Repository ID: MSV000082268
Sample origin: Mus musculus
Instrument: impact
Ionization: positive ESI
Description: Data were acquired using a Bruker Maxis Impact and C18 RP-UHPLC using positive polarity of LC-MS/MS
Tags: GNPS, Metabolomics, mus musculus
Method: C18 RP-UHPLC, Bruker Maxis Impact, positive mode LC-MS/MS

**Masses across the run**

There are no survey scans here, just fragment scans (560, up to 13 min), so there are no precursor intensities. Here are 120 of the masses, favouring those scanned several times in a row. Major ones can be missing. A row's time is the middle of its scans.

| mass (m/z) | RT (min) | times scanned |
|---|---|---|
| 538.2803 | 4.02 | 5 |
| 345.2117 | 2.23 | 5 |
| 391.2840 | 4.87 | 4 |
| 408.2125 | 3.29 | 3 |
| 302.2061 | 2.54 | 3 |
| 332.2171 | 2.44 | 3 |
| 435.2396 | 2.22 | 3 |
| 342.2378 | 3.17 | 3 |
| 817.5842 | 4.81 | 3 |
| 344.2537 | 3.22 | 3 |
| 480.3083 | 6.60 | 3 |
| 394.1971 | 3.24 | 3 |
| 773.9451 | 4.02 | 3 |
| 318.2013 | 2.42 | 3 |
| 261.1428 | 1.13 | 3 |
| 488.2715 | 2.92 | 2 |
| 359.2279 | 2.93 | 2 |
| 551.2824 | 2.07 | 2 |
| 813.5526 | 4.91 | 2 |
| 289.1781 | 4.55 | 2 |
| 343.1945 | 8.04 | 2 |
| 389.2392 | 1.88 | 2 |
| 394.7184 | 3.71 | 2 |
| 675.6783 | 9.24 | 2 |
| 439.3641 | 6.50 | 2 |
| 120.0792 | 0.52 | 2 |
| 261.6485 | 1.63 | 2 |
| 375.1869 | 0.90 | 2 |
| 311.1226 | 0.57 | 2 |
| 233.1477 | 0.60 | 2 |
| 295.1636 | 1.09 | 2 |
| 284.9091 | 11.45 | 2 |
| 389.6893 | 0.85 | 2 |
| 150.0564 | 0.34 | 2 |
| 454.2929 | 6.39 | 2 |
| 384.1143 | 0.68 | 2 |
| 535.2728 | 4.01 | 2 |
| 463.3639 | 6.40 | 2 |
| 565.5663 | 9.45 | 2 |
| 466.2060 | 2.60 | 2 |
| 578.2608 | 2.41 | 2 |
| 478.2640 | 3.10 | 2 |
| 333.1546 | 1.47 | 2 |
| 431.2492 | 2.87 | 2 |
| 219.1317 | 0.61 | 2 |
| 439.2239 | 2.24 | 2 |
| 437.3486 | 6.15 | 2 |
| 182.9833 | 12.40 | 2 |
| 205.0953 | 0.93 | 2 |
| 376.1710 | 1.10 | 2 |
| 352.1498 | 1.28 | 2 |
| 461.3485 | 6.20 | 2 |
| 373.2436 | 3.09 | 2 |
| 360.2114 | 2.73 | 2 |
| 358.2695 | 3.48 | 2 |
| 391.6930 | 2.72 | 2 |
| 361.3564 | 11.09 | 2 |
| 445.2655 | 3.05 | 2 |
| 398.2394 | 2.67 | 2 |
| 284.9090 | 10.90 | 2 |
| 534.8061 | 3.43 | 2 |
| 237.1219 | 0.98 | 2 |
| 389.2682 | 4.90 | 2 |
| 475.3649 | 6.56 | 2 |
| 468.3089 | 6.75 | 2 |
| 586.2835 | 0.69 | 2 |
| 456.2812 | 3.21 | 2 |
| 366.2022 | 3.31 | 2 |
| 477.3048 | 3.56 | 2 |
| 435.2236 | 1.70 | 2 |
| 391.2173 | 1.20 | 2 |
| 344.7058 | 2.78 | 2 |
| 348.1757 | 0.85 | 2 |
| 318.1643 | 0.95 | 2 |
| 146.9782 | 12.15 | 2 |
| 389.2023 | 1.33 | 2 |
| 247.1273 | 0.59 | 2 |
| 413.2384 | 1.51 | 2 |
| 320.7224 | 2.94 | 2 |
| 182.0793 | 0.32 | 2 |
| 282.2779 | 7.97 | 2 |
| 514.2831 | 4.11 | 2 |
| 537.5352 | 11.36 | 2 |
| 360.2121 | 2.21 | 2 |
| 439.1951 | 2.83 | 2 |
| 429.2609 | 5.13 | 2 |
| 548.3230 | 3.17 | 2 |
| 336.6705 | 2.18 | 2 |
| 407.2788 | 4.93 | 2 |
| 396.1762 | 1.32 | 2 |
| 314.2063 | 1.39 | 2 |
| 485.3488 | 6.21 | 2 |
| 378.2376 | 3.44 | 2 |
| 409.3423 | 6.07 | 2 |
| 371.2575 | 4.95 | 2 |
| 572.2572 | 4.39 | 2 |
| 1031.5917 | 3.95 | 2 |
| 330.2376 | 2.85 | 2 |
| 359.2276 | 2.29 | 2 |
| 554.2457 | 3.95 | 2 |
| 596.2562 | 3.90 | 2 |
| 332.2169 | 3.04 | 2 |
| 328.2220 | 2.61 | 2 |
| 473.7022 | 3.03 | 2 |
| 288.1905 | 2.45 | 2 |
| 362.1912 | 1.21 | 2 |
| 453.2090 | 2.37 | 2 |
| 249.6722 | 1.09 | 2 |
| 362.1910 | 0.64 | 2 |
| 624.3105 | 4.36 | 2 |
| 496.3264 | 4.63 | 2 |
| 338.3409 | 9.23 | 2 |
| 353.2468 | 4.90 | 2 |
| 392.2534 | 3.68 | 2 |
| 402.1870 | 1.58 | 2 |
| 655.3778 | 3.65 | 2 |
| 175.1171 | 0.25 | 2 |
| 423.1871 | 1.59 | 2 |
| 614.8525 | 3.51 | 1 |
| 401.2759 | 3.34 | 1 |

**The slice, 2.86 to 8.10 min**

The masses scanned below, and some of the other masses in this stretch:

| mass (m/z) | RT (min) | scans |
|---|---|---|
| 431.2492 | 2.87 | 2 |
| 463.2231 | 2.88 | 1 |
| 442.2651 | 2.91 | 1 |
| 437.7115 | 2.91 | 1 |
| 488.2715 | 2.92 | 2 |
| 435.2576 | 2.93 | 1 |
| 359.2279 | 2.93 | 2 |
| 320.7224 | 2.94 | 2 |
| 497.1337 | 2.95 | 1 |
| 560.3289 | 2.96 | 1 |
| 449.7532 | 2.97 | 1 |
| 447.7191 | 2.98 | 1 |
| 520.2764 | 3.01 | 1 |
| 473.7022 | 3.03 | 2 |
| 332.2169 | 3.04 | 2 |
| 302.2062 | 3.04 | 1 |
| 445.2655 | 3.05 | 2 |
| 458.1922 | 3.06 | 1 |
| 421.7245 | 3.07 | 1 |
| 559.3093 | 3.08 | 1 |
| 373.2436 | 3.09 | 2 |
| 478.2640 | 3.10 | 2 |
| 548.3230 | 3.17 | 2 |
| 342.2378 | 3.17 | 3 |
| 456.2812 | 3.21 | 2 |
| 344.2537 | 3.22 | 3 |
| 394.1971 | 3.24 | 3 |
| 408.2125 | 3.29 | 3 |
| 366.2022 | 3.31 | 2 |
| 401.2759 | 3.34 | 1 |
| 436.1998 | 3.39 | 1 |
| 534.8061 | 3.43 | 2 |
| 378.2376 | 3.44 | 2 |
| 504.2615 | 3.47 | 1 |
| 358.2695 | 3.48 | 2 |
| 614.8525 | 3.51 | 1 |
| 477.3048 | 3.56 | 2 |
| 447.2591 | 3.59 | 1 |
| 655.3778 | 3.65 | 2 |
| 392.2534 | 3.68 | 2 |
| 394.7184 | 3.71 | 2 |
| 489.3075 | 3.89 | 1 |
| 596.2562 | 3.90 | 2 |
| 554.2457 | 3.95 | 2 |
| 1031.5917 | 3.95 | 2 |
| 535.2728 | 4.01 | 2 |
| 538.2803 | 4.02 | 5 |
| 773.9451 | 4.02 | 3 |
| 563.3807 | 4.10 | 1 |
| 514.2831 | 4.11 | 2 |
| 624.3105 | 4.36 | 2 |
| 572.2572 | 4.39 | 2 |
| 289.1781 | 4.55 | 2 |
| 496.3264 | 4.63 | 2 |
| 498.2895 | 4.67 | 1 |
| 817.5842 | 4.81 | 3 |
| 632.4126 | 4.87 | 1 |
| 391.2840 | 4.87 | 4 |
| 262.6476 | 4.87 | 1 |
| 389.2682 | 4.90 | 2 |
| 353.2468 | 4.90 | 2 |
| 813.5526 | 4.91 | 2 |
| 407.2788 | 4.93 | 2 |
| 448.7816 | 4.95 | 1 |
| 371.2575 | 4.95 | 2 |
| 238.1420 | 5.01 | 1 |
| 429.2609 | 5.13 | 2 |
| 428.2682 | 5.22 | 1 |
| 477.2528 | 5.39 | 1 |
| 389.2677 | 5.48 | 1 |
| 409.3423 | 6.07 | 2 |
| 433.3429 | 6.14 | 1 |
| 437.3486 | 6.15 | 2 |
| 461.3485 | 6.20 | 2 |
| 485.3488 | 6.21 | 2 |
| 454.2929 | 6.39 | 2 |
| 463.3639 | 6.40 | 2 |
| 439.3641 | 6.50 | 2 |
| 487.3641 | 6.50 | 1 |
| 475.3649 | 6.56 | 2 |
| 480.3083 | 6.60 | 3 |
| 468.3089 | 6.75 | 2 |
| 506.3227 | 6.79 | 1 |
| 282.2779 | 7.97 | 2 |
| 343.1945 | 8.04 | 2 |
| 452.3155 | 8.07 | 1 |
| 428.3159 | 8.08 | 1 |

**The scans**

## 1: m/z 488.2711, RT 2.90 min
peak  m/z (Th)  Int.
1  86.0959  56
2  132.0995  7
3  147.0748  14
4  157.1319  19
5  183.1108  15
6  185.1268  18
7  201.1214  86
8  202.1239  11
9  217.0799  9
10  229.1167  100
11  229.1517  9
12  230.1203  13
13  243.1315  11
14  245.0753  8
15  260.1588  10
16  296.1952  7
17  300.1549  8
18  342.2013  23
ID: Tentative composition C21H38N5O8+.
Peak formulas, by exact mass:
  m/z 300.1549 C18H22NO3+
  m/z 260.1588 C11H22N3O4+
  m/z 245.0753 C9H13N2O6+
  m/z 243.1315 C11H19N2O4+
  m/z 229.1517 C11H21N2O3+
  m/z 229.1167 C10H17N2O4+
  m/z 217.0799 C8H13N2O5+
  m/z 201.1214 C9H17N2O3+
  m/z 185.1268 C9H17N2O2+
  m/z 183.1108 C9H15N2O2+
  m/z 157.1319 C8H17N2O+
  m/z 147.0748 C5H11N2O3+
  m/z 86.0959 C5H12N+

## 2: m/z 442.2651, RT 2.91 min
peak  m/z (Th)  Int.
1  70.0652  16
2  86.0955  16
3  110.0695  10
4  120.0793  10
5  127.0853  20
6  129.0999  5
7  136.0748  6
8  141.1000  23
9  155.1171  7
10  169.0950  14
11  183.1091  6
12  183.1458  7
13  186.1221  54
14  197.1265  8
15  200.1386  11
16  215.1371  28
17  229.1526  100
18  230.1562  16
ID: Ion C20H36N5O6+, likely [M+H]+ of C20H35N5O6; structure open.
Structure candidates for C20H35N5O6 [M+H]+, most likely first:
  CCC(C)C(NC(=O)C1CCCN1C(=O)C(NC(=O)C(N)CC(N)=O)C(C)C)C(=O)O (in silico): 7%
  CC(C)CC(NC(=O)C1CCCN1C(=O)C(NC(=O)C(N)CC(N)=O)C(C)C)C(=O)O (in silico): 5%
  not listed: 88%
Peak formulas, by exact mass:
  m/z 229.1526 C11H21N2O3+
  m/z 215.1371 C10H19N2O3+
  m/z 197.1265 C10H17N2O2+
  m/z 186.1221 C8H16N3O2+
  m/z 169.0950 C8H13N2O2+
  m/z 155.1171 C8H15N2O+
  m/z 141.1000 C7H13N2O+
  m/z 136.0748 C8H10NO+
  m/z 129.0999 C6H13N2O+
  m/z 127.0853 C6H11N2O+
  m/z 110.0695 C5H8N3+
  m/z 86.0955 C5H12N+
  m/z 70.0652 C4H8N+

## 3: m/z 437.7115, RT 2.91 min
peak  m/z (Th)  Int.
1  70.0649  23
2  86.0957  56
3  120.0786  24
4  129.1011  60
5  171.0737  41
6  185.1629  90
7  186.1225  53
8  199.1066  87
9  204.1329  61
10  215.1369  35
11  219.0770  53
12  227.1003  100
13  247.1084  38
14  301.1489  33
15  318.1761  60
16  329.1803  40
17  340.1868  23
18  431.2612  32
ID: By mass alone: 86.0957 C5H12N+, 70.0649 C4H8N+.

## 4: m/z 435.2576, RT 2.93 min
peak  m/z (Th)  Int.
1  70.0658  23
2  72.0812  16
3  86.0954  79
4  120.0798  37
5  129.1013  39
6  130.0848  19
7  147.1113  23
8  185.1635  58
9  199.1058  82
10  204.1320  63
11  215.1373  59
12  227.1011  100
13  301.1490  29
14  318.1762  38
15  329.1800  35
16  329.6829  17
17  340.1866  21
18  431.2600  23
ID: By mass alone: 86.0954 C5H12N+, 72.0812 C4H10N+.

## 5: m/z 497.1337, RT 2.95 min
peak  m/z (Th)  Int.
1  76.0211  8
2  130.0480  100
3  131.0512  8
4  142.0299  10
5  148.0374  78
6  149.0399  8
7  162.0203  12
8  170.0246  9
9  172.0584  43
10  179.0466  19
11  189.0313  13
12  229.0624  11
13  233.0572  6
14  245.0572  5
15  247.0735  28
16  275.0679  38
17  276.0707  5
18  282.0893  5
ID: Ion C20H25N4O9S+, likely [M+H]+ of C20H24N4O9S; structure open. Class: Carboxylic acids and derivatives.
Structure candidates for C20H24N4O9S [M+H]+, most likely first:
  CC(=O)NC(CCC(=O)NC(CSC(=O)c1ccccc1NC=O)C(=O)NCC(=O)O)C(=O)O (in silico): 10%
  not listed: 90%
Peak formulas, by exact mass:
  m/z 172.0584 C7H10NO4+
  m/z 170.0246 C7H8NO2S+
  m/z 162.0203 C5H8NO3S+
  m/z 148.0374 C8H6NO2+
  m/z 142.0299 C6H8NOS+
  m/z 130.0480 C5H8NO3+
  m/z 76.0211 C2H6NS+

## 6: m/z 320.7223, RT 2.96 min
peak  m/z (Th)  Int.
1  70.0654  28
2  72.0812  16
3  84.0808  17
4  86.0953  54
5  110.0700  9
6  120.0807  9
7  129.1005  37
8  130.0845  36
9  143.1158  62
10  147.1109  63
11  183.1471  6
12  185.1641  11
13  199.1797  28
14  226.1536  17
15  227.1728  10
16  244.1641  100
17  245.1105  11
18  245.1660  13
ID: By mass alone: 86.0953 C5H12N+, 84.0808 C5H10N+, 72.0812 C4H10N+, 70.0654 C4H8N+.

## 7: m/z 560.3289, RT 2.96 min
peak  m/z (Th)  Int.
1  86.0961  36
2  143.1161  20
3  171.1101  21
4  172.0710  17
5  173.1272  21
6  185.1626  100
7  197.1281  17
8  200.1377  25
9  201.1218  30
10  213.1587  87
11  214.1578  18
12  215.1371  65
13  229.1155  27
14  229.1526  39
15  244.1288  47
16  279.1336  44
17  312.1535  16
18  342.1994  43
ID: Ion C25H46N5O9+, likely [M+H]+ of C25H45N5O9; structure open.
Peak formulas, by exact mass:
  m/z 342.1994 C16H28N3O5+
  m/z 229.1526 C11H21N2O3+
  m/z 229.1155 C10H17N2O4+
  m/z 215.1371 C10H19N2O3+
  m/z 214.1578 C15H20N+
  m/z 213.1587 C11H21N2O2+
  m/z 201.1218 C9H17N2O3+
  m/z 200.1377 C9H18N3O2+
  m/z 185.1626 C10H21N2O+
  m/z 173.1272 C8H17N2O2+
  m/z 171.1101 C8H15N2O2+
  m/z 143.1161 C7H15N2O+
  m/z 86.0961 C5H12N+

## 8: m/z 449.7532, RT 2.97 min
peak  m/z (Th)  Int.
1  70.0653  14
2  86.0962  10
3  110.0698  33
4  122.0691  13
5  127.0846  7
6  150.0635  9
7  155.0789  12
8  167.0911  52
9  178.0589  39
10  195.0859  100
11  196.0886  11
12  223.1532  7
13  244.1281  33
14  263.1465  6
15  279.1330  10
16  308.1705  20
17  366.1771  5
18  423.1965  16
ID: By mass alone: 86.0962 C5H12N+, 70.0653 C4H8N+.

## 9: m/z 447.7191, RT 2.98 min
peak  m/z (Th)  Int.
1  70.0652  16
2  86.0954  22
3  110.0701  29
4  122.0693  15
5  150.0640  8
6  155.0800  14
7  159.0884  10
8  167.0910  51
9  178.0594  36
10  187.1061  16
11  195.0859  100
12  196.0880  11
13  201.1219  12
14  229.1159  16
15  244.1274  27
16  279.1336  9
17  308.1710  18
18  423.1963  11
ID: By mass alone: 86.0954 C5H12N+, 70.0652 C4H8N+.

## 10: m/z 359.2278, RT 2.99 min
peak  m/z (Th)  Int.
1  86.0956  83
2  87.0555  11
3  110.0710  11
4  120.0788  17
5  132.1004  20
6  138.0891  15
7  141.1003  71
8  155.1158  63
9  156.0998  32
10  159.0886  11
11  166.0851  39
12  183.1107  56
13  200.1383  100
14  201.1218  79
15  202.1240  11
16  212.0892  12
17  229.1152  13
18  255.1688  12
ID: Tentatively Asn-Ile-Leu, CCC(C)C(NC(=O)C(N)CC(N)=O)C(=O)NC(CC(C)C)C(=O)O or a related isomer (C16H30N4O5, [M+H]+).
Peak formulas, by exact mass:
  m/z 255.1688 C13H23N2O3+ (C3H8N2O2 lost)
  m/z 229.1152 C10H17N2O4+ (C6H14N2O lost)
  m/z 212.0892 C10H14NO4+ (C6H17N3O lost)
  m/z 201.1218 C9H17N2O3+ (C7H14N2O2 lost)
  m/z 183.1107 C9H15N2O2+ (C7H16N2O3 lost)
  m/z 166.0851 C9H12NO2+ (C7H19N3O3 lost)
  m/z 156.0998 C8H14NO2+
  m/z 155.1158 C8H15N2O+
  m/z 141.1003 C7H13N2O+
  m/z 138.0891 C8H12NO+
  m/z 132.1004 C6H14NO2+
  m/z 110.0710 C5H8N3+
  m/z 87.0555 C3H7N2O+
  m/z 86.0956 C5H12N+

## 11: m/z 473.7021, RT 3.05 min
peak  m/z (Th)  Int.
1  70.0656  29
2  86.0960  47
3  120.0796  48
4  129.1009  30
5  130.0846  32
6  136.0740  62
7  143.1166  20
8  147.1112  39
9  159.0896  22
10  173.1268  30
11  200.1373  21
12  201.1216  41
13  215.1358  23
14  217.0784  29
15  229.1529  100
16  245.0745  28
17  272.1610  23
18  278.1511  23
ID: By mass alone: 159.0896 C10H11N2+, 86.0960 C5H12N+, 70.0656 C4H8N+.

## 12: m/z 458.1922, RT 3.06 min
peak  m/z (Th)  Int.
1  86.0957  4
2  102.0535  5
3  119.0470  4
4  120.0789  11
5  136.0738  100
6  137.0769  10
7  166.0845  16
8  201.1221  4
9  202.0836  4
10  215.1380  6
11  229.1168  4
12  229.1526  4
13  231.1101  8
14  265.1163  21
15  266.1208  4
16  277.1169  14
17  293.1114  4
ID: Tentatively Tyr-Glu-Phe, NC(Cc1ccc(O)cc1)C(=O)NC(CCC(=O)O)C(=O)NC(Cc1ccccc1)C(=O)O or a related isomer (C23H27N3O7, [M+H]+).
Peak formulas, by exact mass:
  m/z 277.1169 C14H17N2O4+ (C9H11NO3 lost)
  m/z 265.1163 C13H17N2O4+ (C10H11NO3 lost)
  m/z 231.1101 C13H15N2O2+
  m/z 229.1526 C11H21N2O3+
  m/z 215.1380 C10H19N2O3+
  m/z 166.0845 C9H12NO2+
  m/z 136.0738 C8H10NO+
  m/z 102.0535 C4H8NO2+

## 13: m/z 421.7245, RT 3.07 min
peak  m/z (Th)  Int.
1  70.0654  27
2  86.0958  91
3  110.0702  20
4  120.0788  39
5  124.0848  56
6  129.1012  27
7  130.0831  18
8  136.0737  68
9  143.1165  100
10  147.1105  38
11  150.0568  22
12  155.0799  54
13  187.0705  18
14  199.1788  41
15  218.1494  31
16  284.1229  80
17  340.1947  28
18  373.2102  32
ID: By mass alone: 147.1105 C6H15N2O2+, 86.0958 C5H12N+, 70.0654 C4H8N+.

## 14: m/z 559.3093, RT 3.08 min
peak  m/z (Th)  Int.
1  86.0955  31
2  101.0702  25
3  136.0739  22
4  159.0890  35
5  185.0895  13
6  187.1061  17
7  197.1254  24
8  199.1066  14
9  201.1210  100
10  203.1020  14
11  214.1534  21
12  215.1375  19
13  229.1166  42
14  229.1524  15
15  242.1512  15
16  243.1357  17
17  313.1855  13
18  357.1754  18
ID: Ion C24H43N6O9+, likely [M+H]+ of C24H42N6O9; structure open. This scan alone may not settle the call.
Structure candidates for C24H42N6O9 [M+H]+, most likely first:
  CC(C)CC(NC(=O)C(N)CC(N)=O)C(=O)NC(CC(=O)O)C(=O)NC(C(=O)NC(C(=O)O)C(C)C)C(C)C (in silico): 15%
  not listed: 85%
Peak formulas, by exact mass:
  m/z 357.1754 C15H25N4O6+
  m/z 243.1357 C16H19O2+
  m/z 242.1512 C16H20NO+
  m/z 229.1524 C11H21N2O3+
  m/z 215.1375 C10H19N2O3+
  m/z 214.1534 C10H20N3O2+
  m/z 201.1210 C9H17N2O3+
  m/z 199.1066 C9H15N2O3+
  m/z 197.1254 C10H17N2O2+
  m/z 187.1061 C8H15N2O3+
  m/z 185.0895 C8H13N2O3+
  m/z 159.0890 C10H11N2+
  m/z 136.0739 C8H10NO+
  m/z 101.0702 C4H9N2O+
  m/z 86.0955 C5H12N+

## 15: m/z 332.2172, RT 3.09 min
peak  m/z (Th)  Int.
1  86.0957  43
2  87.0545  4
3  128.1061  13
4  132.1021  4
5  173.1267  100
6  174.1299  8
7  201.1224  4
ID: Ion C15H30N3O5+, likely [M+H]+ of C15H29N3O5; structure open.
Structure candidates for C15H29N3O5 [M+H]+, most likely first:
  Ser-Ile-Ile, CCC(C)C(NC(=O)C(NC(=O)C(N)CO)C(C)CC)C(=O)O: 16%
  Ser-Ile-Leu, CCC(C)C(NC(=O)C(N)CO)C(=O)NC(CC(C)C)C(=O)O: 10%
  Ser-Leu-Leu, CC(C)CC(NC(=O)C(CC(C)C)NC(=O)C(N)CO)C(=O)O: 4%
  Ser-Leu-Ile, CCC(C)C(NC(=O)C(CC(C)C)NC(=O)C(N)CO)C(=O)O: 4%
  not listed: 66%
Peak formulas, by exact mass:
  m/z 173.1267 C8H17N2O2+ (C7H13NO3 lost)
  m/z 128.1061 C7H14NO+
  m/z 86.0957 C5H12N+

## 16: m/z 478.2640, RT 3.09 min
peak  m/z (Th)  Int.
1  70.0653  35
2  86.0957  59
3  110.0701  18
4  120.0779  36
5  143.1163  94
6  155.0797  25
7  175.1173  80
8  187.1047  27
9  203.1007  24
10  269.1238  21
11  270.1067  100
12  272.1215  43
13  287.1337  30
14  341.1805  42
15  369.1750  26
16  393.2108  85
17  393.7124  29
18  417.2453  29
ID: Ion C21H37N5NaO6+, likely [M+Na]+ of C21H37N5O6; structure open. This ion alone may not settle the call.
Peak formulas, by exact mass:
  m/z 417.2453 C20H34N4NaO4+ (CH3NO2 lost)
  m/z 393.2108 C19H29N4O5+
  m/z 269.1238 C14H18N2NaO2+
  m/z 155.0797 C7H11N2O2+
  m/z 143.1163 C7H15N2O+
  m/z 110.0701 C5H8N3+
  m/z 86.0957 C5H12N+
  m/z 70.0653 C4H8N+

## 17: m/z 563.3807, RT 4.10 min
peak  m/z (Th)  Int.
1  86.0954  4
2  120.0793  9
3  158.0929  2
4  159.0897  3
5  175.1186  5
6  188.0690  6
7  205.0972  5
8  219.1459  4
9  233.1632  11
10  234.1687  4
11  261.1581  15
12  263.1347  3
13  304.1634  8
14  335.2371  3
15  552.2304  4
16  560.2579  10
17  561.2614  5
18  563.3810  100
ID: By mass alone: 159.0897 C10H11N2+, 86.0954 C5H12N+.

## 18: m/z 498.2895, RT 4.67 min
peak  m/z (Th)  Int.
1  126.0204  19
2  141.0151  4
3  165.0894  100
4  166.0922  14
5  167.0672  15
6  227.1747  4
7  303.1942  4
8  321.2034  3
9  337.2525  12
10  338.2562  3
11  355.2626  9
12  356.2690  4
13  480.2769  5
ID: Tentative composition C26H44NO6S+.
Peak formulas, by exact mass:
  m/z 355.2626 C21H39O2S+ (C5H5NO4 lost)
  m/z 167.0672 C9H11O3+
  m/z 165.0894 C10H13O2+
  m/z 126.0204 C2H8NO3S+

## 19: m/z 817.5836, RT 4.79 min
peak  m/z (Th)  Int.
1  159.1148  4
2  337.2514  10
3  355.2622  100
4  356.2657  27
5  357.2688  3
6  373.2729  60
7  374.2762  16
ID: Composition C48H81O10+; not identified further.

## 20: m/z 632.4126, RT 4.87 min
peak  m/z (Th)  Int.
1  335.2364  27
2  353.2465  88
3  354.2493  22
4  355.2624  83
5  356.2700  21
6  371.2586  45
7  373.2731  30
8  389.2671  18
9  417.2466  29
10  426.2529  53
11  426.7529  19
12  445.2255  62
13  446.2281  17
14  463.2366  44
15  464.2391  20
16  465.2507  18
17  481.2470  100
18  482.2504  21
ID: Not annotated.

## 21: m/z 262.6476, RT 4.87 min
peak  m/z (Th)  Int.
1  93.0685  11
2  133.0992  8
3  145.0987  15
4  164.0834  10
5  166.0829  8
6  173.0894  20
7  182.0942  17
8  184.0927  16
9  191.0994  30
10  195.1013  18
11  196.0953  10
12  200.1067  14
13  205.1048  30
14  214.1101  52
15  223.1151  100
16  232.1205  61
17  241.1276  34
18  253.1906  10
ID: No confident match or formula.

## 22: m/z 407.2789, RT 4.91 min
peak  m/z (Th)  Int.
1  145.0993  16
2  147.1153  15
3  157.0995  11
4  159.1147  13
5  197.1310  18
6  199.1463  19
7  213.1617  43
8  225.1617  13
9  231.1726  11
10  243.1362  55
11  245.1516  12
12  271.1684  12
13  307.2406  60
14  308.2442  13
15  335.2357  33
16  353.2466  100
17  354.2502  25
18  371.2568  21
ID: Level 2: 3-alpha-7-beta-12-keto | C24H38O5 | [M+H]+ | C12CC(=O)C3(C)C(C(C)CCC(=O)O)CCC3C1C(O)CC1CC(O)CCC12C Isomers are not excluded.
Peak formulas, by exact mass:
  m/z 371.2568 C24H35O3+ (2 H2O lost)
  m/z 335.2357 C24H31O+
  m/z 307.2406 C23H31+
  m/z 245.1516 C16H21O2+ (C8H18O3 lost)
  m/z 231.1726 C16H23O+ (C8H16O4 lost)
  m/z 213.1617 C16H21+ (C8H18O5 lost)
  m/z 199.1463 C15H19+
  m/z 197.1310 C15H17+
  m/z 159.1147 C12H15+
  m/z 157.0995 C12H13+
  m/z 147.1153 C11H15+
  m/z 145.0993 C11H13+

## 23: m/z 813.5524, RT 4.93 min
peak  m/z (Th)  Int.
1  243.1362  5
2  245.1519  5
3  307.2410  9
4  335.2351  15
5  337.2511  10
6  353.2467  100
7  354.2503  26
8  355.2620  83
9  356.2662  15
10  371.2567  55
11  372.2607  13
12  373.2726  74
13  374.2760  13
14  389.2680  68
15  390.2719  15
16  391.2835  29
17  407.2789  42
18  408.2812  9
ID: Elutes with scan 22, and the two masses fit one molecule, C24H38O5, as [M+H]+ there and [2M+H]+ here. The ion is then C48H77O10+.

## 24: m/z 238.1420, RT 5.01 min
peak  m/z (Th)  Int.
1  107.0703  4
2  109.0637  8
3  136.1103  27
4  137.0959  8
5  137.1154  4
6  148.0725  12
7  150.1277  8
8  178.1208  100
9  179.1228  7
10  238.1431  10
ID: Ion C13H20NO3+, likely [M+H]+ of C13H19NO3; structure open.
Peak formulas, by exact mass:
  m/z 238.1431 C13H20NO3+ precursor
  m/z 178.1208 C11H16NO+ (C2H4O2 lost)
  m/z 136.1103 C9H14N+ (C4H6O3 lost)
  m/z 109.0637 C7H9O+ (C6H11NO2 lost)

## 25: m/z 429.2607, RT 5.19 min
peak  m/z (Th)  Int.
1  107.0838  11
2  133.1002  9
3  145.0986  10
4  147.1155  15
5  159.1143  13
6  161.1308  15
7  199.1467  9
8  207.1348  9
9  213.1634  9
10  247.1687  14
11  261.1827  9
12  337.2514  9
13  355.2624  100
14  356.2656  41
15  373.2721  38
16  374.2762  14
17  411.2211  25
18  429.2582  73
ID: Tentative composition C24H38NaO5+. This scan alone may not settle the call.
Peak formulas, by exact mass:
  m/z 429.2582 C24H38NaO5+ precursor
  m/z 337.2514 C24H33O+
  m/z 261.1827 C17H25O2+ (C7H13NaO3 lost)
  m/z 199.1467 C15H19+
  m/z 161.1308 C12H17+
  m/z 159.1143 C12H15+
  m/z 147.1155 C11H15+
  m/z 145.0986 C11H13+
  m/z 133.1002 C10H13+
  m/z 107.0838 C8H11+

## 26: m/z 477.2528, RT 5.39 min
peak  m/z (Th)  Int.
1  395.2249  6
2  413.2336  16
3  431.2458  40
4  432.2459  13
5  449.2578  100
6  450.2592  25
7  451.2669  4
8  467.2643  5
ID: Neutral losses: CH2O2 to 431.2458, CH2O2 + H2O to 413.2336.

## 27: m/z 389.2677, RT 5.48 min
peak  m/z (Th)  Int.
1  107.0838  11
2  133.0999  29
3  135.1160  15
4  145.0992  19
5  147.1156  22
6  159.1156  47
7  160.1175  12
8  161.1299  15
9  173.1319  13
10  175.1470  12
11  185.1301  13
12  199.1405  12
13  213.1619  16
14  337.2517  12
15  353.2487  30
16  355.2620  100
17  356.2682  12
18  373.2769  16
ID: Composition C24H37O4+; not identified further. Class: Steroids and steroid derivatives.
Peak formulas, by exact mass:
  m/z 213.1619 C16H21+ (C8H16O4 lost)
  m/z 185.1301 C14H17+
  m/z 175.1470 C13H19+
  m/z 173.1319 C13H17+
  m/z 161.1299 C12H17+
  m/z 159.1156 C12H15+
  m/z 147.1156 C11H15+
  m/z 145.0992 C11H13+
  m/z 135.1160 C10H15+
  m/z 133.0999 C10H13+
  m/z 107.0838 C8H11+

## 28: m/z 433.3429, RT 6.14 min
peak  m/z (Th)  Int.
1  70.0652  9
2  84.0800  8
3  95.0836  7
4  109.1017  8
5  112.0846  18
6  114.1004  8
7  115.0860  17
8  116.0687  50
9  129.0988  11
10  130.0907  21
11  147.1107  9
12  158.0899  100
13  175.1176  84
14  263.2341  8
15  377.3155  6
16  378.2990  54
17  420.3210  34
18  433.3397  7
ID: By mass alone: 147.1107 C6H15N2O2+, 116.0687 C5H10NO2+, 115.0860 C5H11N2O+, 114.1004 C5H12N3+, 84.0800 C5H10N+, 70.0652 C4H8N+.

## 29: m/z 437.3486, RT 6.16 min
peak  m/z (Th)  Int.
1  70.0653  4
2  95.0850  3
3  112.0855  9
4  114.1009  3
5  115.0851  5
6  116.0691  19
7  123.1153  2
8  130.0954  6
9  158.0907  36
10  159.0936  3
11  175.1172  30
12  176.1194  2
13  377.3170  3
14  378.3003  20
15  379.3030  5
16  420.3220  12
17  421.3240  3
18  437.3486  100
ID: C24H44N4O3, seen as [M+H]+: FA 18:2 amide of arginine. Double-bond position and branching are not determined.
Peak formulas, by exact mass:
  m/z 437.3486 C24H45N4O3+ precursor
  m/z 175.1172 C6H15N4O2+
  m/z 158.0907 C6H12N3O2+
  m/z 130.0954 C5H12N3O+
  m/z 123.1153 C9H15+
  m/z 116.0691 C5H10NO2+
  m/z 115.0851 C5H11N2O+
  m/z 114.1009 C5H12N3+
  m/z 112.0855 C5H10N3+
  m/z 95.0850 C7H11+

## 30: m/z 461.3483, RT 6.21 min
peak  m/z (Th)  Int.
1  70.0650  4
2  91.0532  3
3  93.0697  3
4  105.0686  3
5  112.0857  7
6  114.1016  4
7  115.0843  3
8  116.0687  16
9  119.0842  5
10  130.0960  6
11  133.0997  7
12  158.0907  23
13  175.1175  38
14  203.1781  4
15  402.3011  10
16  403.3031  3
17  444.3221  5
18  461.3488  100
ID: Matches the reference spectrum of FA 20:4 amide of arginine: C26H44N4O3, ion [M+H]+.
Peak formulas, by exact mass:
  m/z 461.3488 C26H45N4O3+ precursor
  m/z 203.1781 C15H23+
  m/z 175.1175 C6H15N4O2+
  m/z 158.0907 C6H12N3O2+
  m/z 133.0997 C10H13+
  m/z 130.0960 C5H12N3O+
  m/z 119.0842 C9H11+
  m/z 116.0687 C5H10NO2+
  m/z 115.0843 C5H11N2O+
  m/z 114.1016 C5H12N3+
  m/z 112.0857 C5H10N3+
  m/z 105.0686 C8H9+
  m/z 93.0697 C7H9+
  m/z 91.0532 C7H7+

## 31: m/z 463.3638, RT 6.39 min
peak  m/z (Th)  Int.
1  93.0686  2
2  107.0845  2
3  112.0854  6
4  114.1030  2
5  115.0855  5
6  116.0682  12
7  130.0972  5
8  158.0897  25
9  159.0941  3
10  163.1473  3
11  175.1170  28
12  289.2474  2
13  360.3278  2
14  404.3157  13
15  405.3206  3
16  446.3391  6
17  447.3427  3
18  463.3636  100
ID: C26H46N4O3, seen as [M+H]+: FA 20:3 amide of arginine. Double-bond position and branching are not determined.
Peak formulas, by exact mass:
  m/z 463.3636 C26H47N4O3+ precursor
  m/z 175.1170 C6H15N4O2+
  m/z 163.1473 C12H19+
  m/z 158.0897 C6H12N3O2+
  m/z 115.0855 C5H11N2O+
  m/z 112.0854 C5H10N3+
  m/z 107.0845 C8H11+
  m/z 93.0686 C7H9+

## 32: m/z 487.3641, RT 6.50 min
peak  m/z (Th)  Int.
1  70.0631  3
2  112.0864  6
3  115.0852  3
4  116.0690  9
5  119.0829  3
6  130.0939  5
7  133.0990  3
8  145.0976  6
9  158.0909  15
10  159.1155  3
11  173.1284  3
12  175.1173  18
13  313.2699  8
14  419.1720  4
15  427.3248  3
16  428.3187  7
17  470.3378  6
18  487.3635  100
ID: [M+H]+ of C28H46N4O3. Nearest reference: FA 22:5 amide of arginine; the fit is partial. Double-bond position and branching are not determined.
Peak formulas, by exact mass:
  m/z 487.3635 C28H47N4O3+ precursor
  m/z 175.1173 C6H15N4O2+
  m/z 159.1155 C12H15+
  m/z 158.0909 C6H12N3O2+
  m/z 133.0990 C10H13+
  m/z 116.0690 C5H10NO2+
  m/z 115.0852 C5H11N2O+
  m/z 112.0864 C5H10N3+

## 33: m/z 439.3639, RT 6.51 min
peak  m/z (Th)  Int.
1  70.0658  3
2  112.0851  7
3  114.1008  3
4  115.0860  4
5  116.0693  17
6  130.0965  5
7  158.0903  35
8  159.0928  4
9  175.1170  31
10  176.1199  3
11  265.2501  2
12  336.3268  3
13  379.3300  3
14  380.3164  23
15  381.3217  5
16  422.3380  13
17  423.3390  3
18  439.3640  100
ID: [M+H]+ of FA 18:1 amide of arginine, C24H46N4O3; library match, given at the level the spectrum supports. The chain is known only by its carbons and double bonds.
Peak formulas, by exact mass:
  m/z 439.3640 C24H47N4O3+ precursor
  m/z 379.3300 C23H43N2O2+ (CH4N2O lost)
  m/z 265.2501 C18H33O+ (C6H14N4O2 lost)
  m/z 175.1170 C6H15N4O2+
  m/z 158.0903 C6H12N3O2+
  m/z 130.0965 C5H12N3O+
  m/z 116.0693 C5H10NO2+
  m/z 115.0860 C5H11N2O+
  m/z 114.1008 C5H12N3+
  m/z 112.0851 C5H10N3+

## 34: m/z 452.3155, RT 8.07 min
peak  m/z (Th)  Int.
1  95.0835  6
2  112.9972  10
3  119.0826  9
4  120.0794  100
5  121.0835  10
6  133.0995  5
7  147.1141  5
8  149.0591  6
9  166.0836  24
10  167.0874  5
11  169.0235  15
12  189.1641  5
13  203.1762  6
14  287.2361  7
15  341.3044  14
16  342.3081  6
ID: A weak lead: FA 20:4 amide of phenylalanine, C29H41NO3, [M+H]+.
Peak formulas, by exact mass:
  m/z 341.3044 C24H39N+•
  m/z 287.2361 C20H31O+ (C9H11NO2 lost)
  m/z 203.1762 C15H23+
  m/z 166.0836 C9H12NO2+
  m/z 149.0591 C9H9O2+
  m/z 147.1141 C11H15+
  m/z 133.0995 C10H13+
  m/z 95.0835 C7H11+

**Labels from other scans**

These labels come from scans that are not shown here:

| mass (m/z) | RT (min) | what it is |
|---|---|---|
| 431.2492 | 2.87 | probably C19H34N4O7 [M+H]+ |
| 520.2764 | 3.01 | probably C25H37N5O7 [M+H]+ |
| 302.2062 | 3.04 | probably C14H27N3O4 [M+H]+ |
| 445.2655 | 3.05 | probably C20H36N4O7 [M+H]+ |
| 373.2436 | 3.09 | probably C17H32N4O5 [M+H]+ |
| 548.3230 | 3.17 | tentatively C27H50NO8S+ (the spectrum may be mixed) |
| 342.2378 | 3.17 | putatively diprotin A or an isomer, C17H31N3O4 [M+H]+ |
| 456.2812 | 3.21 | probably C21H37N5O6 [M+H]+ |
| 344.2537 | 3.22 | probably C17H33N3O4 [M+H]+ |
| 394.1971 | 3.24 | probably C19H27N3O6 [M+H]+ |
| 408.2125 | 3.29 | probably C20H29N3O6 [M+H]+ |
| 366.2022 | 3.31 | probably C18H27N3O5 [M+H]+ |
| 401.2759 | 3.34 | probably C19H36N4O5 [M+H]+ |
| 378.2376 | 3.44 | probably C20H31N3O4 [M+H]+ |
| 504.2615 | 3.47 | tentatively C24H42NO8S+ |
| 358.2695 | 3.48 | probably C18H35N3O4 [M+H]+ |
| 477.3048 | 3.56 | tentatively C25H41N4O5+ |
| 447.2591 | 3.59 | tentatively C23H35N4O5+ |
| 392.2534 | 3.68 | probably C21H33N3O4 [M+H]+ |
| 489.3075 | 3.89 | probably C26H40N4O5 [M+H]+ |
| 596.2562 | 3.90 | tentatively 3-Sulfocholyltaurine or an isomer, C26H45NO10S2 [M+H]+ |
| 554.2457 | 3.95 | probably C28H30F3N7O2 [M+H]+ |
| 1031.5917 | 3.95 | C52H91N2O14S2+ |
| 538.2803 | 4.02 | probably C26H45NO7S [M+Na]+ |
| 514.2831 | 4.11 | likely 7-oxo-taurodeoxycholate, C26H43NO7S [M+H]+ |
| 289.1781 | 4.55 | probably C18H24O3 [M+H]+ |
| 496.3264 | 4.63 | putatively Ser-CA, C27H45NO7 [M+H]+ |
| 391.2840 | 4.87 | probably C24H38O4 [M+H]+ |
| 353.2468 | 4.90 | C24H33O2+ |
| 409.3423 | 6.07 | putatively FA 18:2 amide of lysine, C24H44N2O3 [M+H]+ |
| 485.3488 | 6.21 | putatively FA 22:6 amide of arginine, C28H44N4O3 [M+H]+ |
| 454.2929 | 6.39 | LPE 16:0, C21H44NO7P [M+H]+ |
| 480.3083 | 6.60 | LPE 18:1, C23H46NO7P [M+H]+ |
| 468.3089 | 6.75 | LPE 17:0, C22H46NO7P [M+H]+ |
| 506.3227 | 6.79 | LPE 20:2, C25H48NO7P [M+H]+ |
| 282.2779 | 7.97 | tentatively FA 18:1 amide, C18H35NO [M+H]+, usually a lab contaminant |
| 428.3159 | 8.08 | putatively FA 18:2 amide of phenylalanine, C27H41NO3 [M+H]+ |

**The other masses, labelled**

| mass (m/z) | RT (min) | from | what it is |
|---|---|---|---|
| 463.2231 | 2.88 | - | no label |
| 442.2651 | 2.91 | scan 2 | probably C20H35N5O6 [M+H]+ |
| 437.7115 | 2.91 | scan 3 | no label |
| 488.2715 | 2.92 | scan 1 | tentatively C21H38N5O8+ |
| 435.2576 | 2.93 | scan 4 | no label |
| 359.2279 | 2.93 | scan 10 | tentatively Asn-Ile-Leu or an isomer, C16H30N4O5 [M+H]+ |
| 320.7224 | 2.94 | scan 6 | no label |
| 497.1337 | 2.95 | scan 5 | probably C20H24N4O9S [M+H]+ |
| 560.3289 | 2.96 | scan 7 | probably C25H45N5O9 [M+H]+ |
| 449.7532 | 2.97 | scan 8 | no label |
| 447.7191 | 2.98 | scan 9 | no label |
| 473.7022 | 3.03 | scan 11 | no label |
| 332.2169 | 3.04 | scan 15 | probably C15H29N3O5 [M+H]+ |
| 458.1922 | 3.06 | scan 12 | tentatively Tyr-Glu-Phe or an isomer, C23H27N3O7 [M+H]+ |
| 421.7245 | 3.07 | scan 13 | no label |
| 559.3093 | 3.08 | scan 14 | probably C24H42N6O9 [M+H]+ |
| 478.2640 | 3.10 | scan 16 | probably C21H37N5O6 [M+Na]+ |
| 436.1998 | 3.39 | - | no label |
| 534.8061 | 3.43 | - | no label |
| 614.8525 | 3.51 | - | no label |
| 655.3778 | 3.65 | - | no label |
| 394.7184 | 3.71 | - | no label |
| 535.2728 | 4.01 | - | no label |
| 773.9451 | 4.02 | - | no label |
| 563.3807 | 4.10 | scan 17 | no label |
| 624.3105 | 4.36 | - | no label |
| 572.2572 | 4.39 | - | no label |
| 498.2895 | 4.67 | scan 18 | tentatively C26H44NO6S+ |
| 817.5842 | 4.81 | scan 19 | probably C48H81O10+ |
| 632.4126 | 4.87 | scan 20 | no label |
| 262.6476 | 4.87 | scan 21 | no label |
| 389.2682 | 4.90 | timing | probably [M+H-H2O]+ of the molecule that gives 407.2788 (putatively 3-alpha-7-beta-12-keto) |
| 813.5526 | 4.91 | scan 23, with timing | probably [2M+H]+ of the molecule that gives 407.2788 (putatively 3-alpha-7-beta-12-keto) |
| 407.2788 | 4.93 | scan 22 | putatively 3-alpha-7-beta-12-keto, C24H38O5 [M+H]+ |
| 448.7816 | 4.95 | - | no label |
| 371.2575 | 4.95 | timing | probably [M+H-2H2O]+ of the molecule that gives 407.2788 (putatively 3-alpha-7-beta-12-keto) |
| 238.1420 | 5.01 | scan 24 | probably C13H19NO3 [M+H]+ |
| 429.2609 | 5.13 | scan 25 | tentatively C24H38NaO5+ |
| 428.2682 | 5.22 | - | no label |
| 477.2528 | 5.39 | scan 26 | no label |
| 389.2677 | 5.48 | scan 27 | C24H37O4+ |
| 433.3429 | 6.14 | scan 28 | no label |
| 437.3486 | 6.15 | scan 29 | putatively FA 18:2 amide of arginine, C24H44N4O3 [M+H]+ |
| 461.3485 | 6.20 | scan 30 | putatively FA 20:4 amide of arginine, C26H44N4O3 [M+H]+ |
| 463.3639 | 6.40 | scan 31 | putatively FA 20:3 amide of arginine, C26H46N4O3 [M+H]+ |
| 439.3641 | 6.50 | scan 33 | putatively FA 18:1 amide of arginine, C24H46N4O3 [M+H]+ |
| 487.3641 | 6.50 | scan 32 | tentatively FA 22:5 amide of arginine or an isomer, C28H46N4O3 [M+H]+ |
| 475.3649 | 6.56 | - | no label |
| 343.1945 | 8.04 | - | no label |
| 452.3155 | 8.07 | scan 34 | tentatively FA 20:4 amide of phenylalanine, C29H41NO3 [M+H]+ |

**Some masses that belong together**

- At 4.93 min, 4 masses probably come from one molecule, putatively 3-alpha-7-beta-12-keto (C24H38O5): 407.2788 [M+H]+, 389.2682 [M+H-H2O]+, 371.2575 [M+H-2H2O]+ and 813.5526 [2M+H]+.